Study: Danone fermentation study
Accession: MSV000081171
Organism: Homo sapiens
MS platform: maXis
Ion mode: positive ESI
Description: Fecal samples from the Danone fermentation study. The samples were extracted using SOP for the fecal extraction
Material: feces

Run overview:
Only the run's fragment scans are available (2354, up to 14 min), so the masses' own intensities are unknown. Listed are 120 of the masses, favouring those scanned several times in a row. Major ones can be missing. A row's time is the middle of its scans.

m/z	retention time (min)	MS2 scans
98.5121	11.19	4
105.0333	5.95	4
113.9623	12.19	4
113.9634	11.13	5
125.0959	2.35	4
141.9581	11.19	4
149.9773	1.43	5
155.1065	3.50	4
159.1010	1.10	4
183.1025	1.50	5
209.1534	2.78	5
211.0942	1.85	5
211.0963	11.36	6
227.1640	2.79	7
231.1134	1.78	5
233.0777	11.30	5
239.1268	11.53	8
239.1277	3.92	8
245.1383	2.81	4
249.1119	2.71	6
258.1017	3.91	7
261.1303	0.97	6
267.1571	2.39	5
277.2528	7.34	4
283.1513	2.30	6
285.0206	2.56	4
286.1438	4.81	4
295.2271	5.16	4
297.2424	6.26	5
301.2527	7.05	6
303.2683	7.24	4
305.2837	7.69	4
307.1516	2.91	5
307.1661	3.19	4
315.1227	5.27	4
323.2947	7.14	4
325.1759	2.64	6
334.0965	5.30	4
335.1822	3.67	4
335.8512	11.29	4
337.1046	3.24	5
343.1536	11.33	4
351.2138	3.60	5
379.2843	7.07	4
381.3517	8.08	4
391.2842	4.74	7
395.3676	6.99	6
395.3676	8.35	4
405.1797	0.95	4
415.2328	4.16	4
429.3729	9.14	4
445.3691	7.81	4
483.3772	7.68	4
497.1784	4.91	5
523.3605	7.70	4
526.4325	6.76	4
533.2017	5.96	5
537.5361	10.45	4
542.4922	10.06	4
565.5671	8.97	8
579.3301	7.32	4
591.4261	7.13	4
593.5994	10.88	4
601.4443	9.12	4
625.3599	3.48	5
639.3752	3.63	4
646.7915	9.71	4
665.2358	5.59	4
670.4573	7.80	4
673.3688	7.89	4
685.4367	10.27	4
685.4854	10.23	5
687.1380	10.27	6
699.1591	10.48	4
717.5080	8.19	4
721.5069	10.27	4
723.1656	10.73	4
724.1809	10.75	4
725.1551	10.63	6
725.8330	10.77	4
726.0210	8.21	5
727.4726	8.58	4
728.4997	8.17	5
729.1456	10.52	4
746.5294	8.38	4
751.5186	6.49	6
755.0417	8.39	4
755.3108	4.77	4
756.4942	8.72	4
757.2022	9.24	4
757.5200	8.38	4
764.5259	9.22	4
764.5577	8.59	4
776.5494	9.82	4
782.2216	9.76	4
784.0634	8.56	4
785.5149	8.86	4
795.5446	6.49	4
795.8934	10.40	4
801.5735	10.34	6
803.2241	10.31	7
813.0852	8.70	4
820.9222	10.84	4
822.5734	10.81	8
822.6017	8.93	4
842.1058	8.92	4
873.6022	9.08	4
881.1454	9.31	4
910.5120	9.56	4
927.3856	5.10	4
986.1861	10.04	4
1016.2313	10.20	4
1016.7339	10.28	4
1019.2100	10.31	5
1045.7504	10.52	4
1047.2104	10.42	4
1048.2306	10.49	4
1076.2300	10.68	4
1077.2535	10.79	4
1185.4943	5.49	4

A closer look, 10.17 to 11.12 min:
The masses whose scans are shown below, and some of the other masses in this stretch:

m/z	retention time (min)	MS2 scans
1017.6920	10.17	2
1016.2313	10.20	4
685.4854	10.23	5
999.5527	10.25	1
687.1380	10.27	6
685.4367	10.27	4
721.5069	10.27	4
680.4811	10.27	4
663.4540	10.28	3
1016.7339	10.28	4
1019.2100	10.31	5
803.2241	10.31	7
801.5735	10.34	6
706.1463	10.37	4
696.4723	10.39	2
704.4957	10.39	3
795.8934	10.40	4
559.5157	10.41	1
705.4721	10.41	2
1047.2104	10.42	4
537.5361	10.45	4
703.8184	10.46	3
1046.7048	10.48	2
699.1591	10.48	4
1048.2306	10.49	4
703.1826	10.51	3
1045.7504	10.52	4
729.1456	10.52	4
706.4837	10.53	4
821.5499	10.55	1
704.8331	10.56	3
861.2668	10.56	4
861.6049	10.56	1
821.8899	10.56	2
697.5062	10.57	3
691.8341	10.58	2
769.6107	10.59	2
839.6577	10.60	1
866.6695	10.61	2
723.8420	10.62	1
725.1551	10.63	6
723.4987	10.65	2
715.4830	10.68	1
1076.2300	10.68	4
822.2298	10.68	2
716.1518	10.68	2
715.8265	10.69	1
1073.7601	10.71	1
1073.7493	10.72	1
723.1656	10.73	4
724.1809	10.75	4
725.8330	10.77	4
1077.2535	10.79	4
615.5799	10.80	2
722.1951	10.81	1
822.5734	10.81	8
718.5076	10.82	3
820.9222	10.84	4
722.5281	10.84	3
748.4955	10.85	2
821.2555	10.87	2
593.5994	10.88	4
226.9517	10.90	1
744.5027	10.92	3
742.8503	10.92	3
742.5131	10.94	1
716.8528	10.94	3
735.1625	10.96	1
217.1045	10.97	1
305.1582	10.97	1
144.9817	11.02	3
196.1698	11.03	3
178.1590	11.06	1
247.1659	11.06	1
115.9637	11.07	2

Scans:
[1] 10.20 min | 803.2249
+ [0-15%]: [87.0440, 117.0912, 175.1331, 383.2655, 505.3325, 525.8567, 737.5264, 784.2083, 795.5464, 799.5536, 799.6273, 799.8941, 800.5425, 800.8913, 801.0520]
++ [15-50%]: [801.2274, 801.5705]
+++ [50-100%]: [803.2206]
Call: By mass alone: 117.0912 C6H13O2+, 87.0440 C4H7O2+. No formula scored well. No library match.

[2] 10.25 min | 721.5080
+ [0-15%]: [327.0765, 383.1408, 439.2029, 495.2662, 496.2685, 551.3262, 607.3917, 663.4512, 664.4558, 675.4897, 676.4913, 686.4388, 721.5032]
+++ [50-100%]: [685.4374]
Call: Ion formula probably C44H70N2O4P+. Another ion of the same compound would help confirm this. Some main peaks are unassigned, so the spectrum may be mixed.

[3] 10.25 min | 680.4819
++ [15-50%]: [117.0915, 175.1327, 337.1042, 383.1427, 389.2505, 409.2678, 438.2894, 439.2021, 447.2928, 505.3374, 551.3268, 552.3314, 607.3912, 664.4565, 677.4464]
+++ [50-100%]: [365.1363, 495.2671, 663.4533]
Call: Ion formula probably C42H67NO4P+.

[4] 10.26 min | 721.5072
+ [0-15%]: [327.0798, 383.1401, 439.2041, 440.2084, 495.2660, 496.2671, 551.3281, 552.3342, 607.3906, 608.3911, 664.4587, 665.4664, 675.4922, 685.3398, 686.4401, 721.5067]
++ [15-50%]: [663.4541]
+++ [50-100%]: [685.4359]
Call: Ion formula probably C44H70N2O4P+. Another ion of the same compound would help confirm this. Some main peaks are unassigned, so the spectrum may be mixed.

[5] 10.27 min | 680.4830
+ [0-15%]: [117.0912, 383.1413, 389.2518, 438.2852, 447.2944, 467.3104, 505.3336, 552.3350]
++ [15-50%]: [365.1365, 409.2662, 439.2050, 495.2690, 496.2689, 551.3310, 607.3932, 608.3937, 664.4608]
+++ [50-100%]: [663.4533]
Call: By mass alone: 117.0912 C6H13O2+. No formula scored well. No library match.

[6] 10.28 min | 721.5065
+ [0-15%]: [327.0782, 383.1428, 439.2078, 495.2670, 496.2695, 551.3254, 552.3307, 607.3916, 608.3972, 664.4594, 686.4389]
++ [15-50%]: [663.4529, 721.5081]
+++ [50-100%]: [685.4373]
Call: Ion formula probably C44H70N2O4P+. Another ion of the same compound would help confirm this. Some main peaks are unassigned, so the spectrum may be mixed.

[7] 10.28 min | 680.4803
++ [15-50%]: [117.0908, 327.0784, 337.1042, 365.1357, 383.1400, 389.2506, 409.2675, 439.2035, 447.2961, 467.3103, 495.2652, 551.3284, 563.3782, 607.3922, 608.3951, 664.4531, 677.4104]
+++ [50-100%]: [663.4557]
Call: Ion formula probably C42H67NO4P+. A better scan would help confirm this.

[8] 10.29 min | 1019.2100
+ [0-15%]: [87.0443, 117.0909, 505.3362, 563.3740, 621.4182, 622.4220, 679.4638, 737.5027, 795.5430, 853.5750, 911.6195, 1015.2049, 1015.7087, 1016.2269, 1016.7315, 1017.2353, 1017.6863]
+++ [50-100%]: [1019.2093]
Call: By mass alone: 117.0909 C6H13O2+, 87.0443 C4H7O2+. No formula scored well. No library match.

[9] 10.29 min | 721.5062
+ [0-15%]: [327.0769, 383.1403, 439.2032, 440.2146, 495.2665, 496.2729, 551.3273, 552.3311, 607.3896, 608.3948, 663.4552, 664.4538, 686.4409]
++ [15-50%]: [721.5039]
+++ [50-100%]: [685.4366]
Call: Ion formula probably C44H70N2O4P+. Another ion of the same compound would help confirm this. Some main peaks are unassigned, so the spectrum may be mixed.

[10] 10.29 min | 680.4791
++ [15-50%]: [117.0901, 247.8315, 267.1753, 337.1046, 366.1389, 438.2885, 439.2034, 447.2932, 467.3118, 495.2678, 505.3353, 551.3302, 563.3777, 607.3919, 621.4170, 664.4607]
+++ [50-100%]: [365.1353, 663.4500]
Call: Ion formula probably C42H67NO4P+.

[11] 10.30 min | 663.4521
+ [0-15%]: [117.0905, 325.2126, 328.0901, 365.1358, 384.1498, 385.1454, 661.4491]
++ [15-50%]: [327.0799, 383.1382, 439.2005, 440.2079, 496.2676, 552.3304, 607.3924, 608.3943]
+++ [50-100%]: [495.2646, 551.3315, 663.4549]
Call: [M+H]+ of C42H63O4P, probably Tris(2,4-di-tert-butylphenyl)phosphate, CC(C)(C)c1ccc(OP(=O)(Oc2ccc(C(C)(C)C)cc2C(C)(C)C)Oc2ccc(C(C)(C)C)cc2C(C)(C)C)c(C(C)(C)C)c1.

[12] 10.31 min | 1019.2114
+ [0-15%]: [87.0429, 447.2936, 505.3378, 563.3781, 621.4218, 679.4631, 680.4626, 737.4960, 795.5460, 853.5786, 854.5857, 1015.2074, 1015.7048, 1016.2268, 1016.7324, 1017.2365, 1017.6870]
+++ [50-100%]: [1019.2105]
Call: No formula scored well. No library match.

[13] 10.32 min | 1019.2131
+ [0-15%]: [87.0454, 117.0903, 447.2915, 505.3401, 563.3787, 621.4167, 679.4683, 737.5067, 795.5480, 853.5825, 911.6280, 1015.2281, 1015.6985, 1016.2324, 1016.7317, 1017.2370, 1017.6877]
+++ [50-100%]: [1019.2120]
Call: By mass alone: 117.0903 C6H13O2+. No formula scored well. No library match.

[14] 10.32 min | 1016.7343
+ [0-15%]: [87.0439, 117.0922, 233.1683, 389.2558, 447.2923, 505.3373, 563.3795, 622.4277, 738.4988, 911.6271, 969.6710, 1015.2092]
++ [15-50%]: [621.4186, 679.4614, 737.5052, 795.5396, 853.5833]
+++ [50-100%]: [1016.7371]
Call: By mass alone: 87.0439 C4H7O2+. No formula scored well. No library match.

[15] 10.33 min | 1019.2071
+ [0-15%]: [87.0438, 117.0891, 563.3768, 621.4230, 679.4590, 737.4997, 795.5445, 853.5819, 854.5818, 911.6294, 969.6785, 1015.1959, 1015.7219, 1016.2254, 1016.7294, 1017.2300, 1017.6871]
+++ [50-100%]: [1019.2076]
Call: By mass alone: 87.0438 C4H7O2+. No formula scored well. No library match.

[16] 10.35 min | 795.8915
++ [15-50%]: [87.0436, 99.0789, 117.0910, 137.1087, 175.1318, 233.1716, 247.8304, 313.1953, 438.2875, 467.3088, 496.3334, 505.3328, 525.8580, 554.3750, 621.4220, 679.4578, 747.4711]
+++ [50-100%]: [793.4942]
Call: By mass alone: 117.0910 C6H13O2+, 87.0436 C4H7O2+. No formula scored well. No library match.

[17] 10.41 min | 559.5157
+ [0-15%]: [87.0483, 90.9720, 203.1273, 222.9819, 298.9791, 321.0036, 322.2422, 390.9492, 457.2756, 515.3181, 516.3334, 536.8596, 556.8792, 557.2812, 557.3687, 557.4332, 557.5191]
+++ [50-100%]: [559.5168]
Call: Composition C34H68N2NaO2+; not identified further. Another ion of the same compound would help confirm this.

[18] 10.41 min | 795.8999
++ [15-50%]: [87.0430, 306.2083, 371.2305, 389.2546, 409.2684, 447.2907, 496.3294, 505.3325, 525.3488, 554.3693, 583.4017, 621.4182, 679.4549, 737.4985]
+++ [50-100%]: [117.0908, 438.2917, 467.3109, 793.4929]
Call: By mass alone: 117.0908 C6H13O2+. No formula scored well. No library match.

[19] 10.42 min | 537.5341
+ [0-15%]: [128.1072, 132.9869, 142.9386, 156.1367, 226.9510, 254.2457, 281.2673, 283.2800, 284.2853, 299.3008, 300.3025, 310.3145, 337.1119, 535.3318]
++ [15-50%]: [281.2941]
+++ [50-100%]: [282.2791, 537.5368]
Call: [M+H]+ of C34H68N2O2; a weak lead is N-[2-(hexadecanoylamino)ethyl]hexadecanamide, CCCCCCCCCCCCCCCC(=O)NCCNC(=O)CCCCCCCCCCCCCCC or something close to it. A better scan would help confirm this. Confidence 0.70.
Peak assignments: 281.2941 C18H37N2+; 282.2791 C18H36NO+; 537.5368 C34H69N2O2+ (precursor)

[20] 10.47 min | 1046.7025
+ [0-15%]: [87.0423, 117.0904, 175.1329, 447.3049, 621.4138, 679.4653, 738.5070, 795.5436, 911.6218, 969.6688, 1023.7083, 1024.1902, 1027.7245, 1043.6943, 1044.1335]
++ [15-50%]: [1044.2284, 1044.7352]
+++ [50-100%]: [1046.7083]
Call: By mass alone: 117.0904 C6H13O2+. No formula scored well. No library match.

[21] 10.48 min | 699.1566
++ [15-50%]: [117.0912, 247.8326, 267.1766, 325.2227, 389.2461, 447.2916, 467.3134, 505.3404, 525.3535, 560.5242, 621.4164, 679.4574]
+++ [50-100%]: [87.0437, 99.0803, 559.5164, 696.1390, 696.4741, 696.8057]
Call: By mass alone: 117.0912 C6H13O2+, 99.0803 C6H11O+, 87.0437 C4H7O2+. No formula scored well. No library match.

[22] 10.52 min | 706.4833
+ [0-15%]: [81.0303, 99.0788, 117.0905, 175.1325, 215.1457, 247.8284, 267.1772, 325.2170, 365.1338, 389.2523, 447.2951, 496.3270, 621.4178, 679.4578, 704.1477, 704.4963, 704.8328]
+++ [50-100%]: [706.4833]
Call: By mass alone: 117.0905 C6H13O2+. No formula scored well. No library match.

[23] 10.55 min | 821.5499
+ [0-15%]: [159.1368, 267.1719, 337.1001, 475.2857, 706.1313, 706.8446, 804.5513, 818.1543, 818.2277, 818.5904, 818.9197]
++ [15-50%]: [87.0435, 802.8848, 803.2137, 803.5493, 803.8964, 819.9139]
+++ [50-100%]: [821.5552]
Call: By mass alone: 87.0435 C4H7O2+. No formula scored well. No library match.

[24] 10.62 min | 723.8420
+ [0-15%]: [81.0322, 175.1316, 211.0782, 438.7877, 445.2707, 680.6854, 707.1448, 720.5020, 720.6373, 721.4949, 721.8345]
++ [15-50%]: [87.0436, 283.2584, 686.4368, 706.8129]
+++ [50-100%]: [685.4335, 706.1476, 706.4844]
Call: Neutral losses: NH3 to 706.8129. By mass alone: 87.0436 C4H7O2+. No formula scored well. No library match.

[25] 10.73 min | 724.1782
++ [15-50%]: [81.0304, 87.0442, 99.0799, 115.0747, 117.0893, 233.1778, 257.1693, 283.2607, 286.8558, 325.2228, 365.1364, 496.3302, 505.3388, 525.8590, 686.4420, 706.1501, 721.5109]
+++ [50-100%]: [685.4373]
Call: By mass alone: 115.0747 C6H11O2+, 99.0799 C6H11O+, 87.0442 C4H7O2+. No formula scored well. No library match.

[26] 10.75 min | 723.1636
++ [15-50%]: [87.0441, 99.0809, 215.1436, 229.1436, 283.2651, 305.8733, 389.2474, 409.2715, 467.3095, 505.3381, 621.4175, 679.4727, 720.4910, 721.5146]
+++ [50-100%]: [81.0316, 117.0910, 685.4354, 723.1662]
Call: By mass alone: 117.0910 C6H13O2+, 87.0441 C4H7O2+. No formula scored well. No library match.

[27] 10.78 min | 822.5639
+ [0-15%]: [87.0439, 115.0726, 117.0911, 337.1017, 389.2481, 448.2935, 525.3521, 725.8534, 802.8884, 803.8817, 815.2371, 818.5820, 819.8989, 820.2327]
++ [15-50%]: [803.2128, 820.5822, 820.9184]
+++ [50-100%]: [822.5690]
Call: By mass alone: 117.0911 C6H13O2+, 87.0439 C4H7O2+. No formula scored well. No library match.

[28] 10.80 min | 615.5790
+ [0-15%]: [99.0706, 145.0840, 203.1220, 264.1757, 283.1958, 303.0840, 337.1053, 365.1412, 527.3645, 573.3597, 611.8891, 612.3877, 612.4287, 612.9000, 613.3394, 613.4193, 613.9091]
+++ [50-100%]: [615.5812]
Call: Ion formula probably C38H76N2NaO2+. Another ion of the same compound would help confirm this.

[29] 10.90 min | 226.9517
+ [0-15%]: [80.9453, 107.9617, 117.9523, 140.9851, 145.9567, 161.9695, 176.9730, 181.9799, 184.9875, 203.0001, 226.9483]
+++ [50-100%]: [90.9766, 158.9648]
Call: Reads as salt cluster ion. Confidence 0.80.

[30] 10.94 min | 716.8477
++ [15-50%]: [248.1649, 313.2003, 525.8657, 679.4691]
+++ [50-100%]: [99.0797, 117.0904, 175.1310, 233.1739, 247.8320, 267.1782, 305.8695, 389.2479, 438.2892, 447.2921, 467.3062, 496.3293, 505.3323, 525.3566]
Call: By mass alone: 117.0904 C6H13O2+. No formula scored well. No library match.

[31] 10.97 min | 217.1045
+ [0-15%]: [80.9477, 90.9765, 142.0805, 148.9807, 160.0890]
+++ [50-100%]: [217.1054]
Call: Reads as inorganic or metal-containing ion. A better scan would help confirm this. Confidence 0.78.

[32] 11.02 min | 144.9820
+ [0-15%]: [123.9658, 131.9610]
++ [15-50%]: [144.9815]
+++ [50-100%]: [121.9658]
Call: Reads as inorganic or metal-containing ion. Confidence 0.80.

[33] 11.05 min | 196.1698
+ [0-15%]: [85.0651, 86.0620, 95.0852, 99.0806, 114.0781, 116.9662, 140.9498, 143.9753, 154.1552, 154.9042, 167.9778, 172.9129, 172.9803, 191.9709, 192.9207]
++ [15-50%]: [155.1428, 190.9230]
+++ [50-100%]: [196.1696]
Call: Composition C12H22NO+; not identified further. A better scan would help confirm this.

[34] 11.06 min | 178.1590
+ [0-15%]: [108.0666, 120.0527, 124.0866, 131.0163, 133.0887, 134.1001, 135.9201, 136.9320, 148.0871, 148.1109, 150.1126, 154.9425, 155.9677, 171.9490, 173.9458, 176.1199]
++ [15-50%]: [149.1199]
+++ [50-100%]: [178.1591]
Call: Ion C12H20N+, likely [M+H]+ of C12H19N; structure open. Confidence 0.86.
Peak assignments: 148.1109 C10H14N+ loss of C2H6; 149.1199 C10H15N+•; 178.1591 C12H20N+ (precursor)
Structure candidates, most likely first: triethyl(phenyl)azanium, CC[N+](CC)(CC)c1ccccc1 as [M]+ 0.16; 5-ethyl-N-methyl-2-propan-2-ylaniline, CCc1ccc(C(C)C)c(NC)c1 as [M+H]+ 0.06; N-ethyl-2,3,5,6-tetramethylaniline, CCNc1c(C)c(C)cc(C)c1C as [M+H]+ 0.06; other 0.72

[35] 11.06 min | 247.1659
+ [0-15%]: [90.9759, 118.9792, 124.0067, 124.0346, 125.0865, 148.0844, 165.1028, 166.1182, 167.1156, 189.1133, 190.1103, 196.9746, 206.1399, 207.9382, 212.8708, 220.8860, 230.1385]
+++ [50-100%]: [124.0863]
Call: Composition C12H19N6+; not identified further. A better scan would help confirm this. Confidence 0.97.
Peak assignments: 124.0863 C6H10N3+ loss of C6H9N3; 189.1133 C10H13N4+ loss of C2H6N2

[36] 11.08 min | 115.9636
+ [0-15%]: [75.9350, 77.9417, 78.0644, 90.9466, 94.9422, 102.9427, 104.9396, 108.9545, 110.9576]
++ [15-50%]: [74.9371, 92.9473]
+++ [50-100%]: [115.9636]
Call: Reads as inorganic or metal-containing ion. Confidence 0.80.

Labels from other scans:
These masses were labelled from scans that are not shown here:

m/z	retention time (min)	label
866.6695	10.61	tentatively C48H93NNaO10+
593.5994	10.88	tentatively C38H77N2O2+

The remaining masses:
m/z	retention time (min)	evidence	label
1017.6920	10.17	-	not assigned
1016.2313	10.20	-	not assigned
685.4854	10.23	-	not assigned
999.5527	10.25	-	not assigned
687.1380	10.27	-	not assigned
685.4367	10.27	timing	probably [M+Na]+ of the molecule that gives 663.4540 (likely Tris(2,4-di-tert-butylphenyl)phosphate), usually a lab contaminant
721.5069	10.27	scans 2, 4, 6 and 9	tentatively C44H70N2O4P+ (the spectrum may be mixed)
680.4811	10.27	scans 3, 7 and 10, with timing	probably [M+NH4]+ of the molecule that gives 663.4540 (likely Tris(2,4-di-tert-butylphenyl)phosphate), usually a lab contaminant
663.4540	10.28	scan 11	likely Tris(2,4-di-tert-butylphenyl)phosphate, C42H63O4P [M+H]+, usually a lab contaminant
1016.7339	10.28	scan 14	not assigned
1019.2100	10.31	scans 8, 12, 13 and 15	not assigned
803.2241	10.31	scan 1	not assigned
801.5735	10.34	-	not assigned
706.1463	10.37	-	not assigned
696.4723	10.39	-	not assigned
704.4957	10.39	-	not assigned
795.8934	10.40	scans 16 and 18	not assigned
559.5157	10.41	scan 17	probably C34H68N2NaO2+
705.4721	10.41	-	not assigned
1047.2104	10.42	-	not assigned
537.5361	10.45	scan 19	tentatively N-[2-(hexadecanoylamino)ethyl]hexadecanamide or an isomer, C34H68N2O2 [M+H]+, usually a lab contaminant
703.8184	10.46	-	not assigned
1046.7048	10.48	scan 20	not assigned
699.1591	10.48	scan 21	not assigned
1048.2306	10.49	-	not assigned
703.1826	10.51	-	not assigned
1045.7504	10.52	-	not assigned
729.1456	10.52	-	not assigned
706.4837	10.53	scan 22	not assigned
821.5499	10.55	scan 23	not assigned
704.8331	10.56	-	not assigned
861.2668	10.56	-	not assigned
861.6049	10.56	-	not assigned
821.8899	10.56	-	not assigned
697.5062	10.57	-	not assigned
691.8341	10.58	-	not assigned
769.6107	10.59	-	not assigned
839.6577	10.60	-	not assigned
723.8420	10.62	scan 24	not assigned
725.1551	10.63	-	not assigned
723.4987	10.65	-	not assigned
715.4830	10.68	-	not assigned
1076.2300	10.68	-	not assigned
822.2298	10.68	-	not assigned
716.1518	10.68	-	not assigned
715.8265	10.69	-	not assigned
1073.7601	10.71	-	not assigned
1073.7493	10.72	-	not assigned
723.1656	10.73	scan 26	not assigned
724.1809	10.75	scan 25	not assigned
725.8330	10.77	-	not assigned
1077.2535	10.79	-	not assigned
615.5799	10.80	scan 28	tentatively C38H76N2NaO2+
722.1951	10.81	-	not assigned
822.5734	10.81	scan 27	not assigned
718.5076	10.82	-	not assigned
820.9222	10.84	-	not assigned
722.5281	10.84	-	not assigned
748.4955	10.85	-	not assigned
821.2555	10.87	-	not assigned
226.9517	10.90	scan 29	probably a salt cluster ion
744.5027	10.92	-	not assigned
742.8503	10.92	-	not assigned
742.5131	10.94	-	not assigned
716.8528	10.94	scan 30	not assigned
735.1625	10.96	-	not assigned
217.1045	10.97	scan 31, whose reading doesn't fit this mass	not assigned
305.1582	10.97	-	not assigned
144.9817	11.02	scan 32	probably an inorganic or metal-containing ion
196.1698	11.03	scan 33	probably C12H22NO+
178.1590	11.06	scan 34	probably C12H19N [M+H]+
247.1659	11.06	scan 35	probably C12H19N6+
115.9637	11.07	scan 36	probably an inorganic or metal-containing ion

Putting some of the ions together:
- At 10.28 min, 3 masses probably come from one molecule, likely Tris(2,4-di-tert-butylphenyl)phosphate (C42H63O4P), usually a lab contaminant: 663.4540 [M+H]+, 685.4367 [M+Na]+ and 680.4811 [M+NH4]+.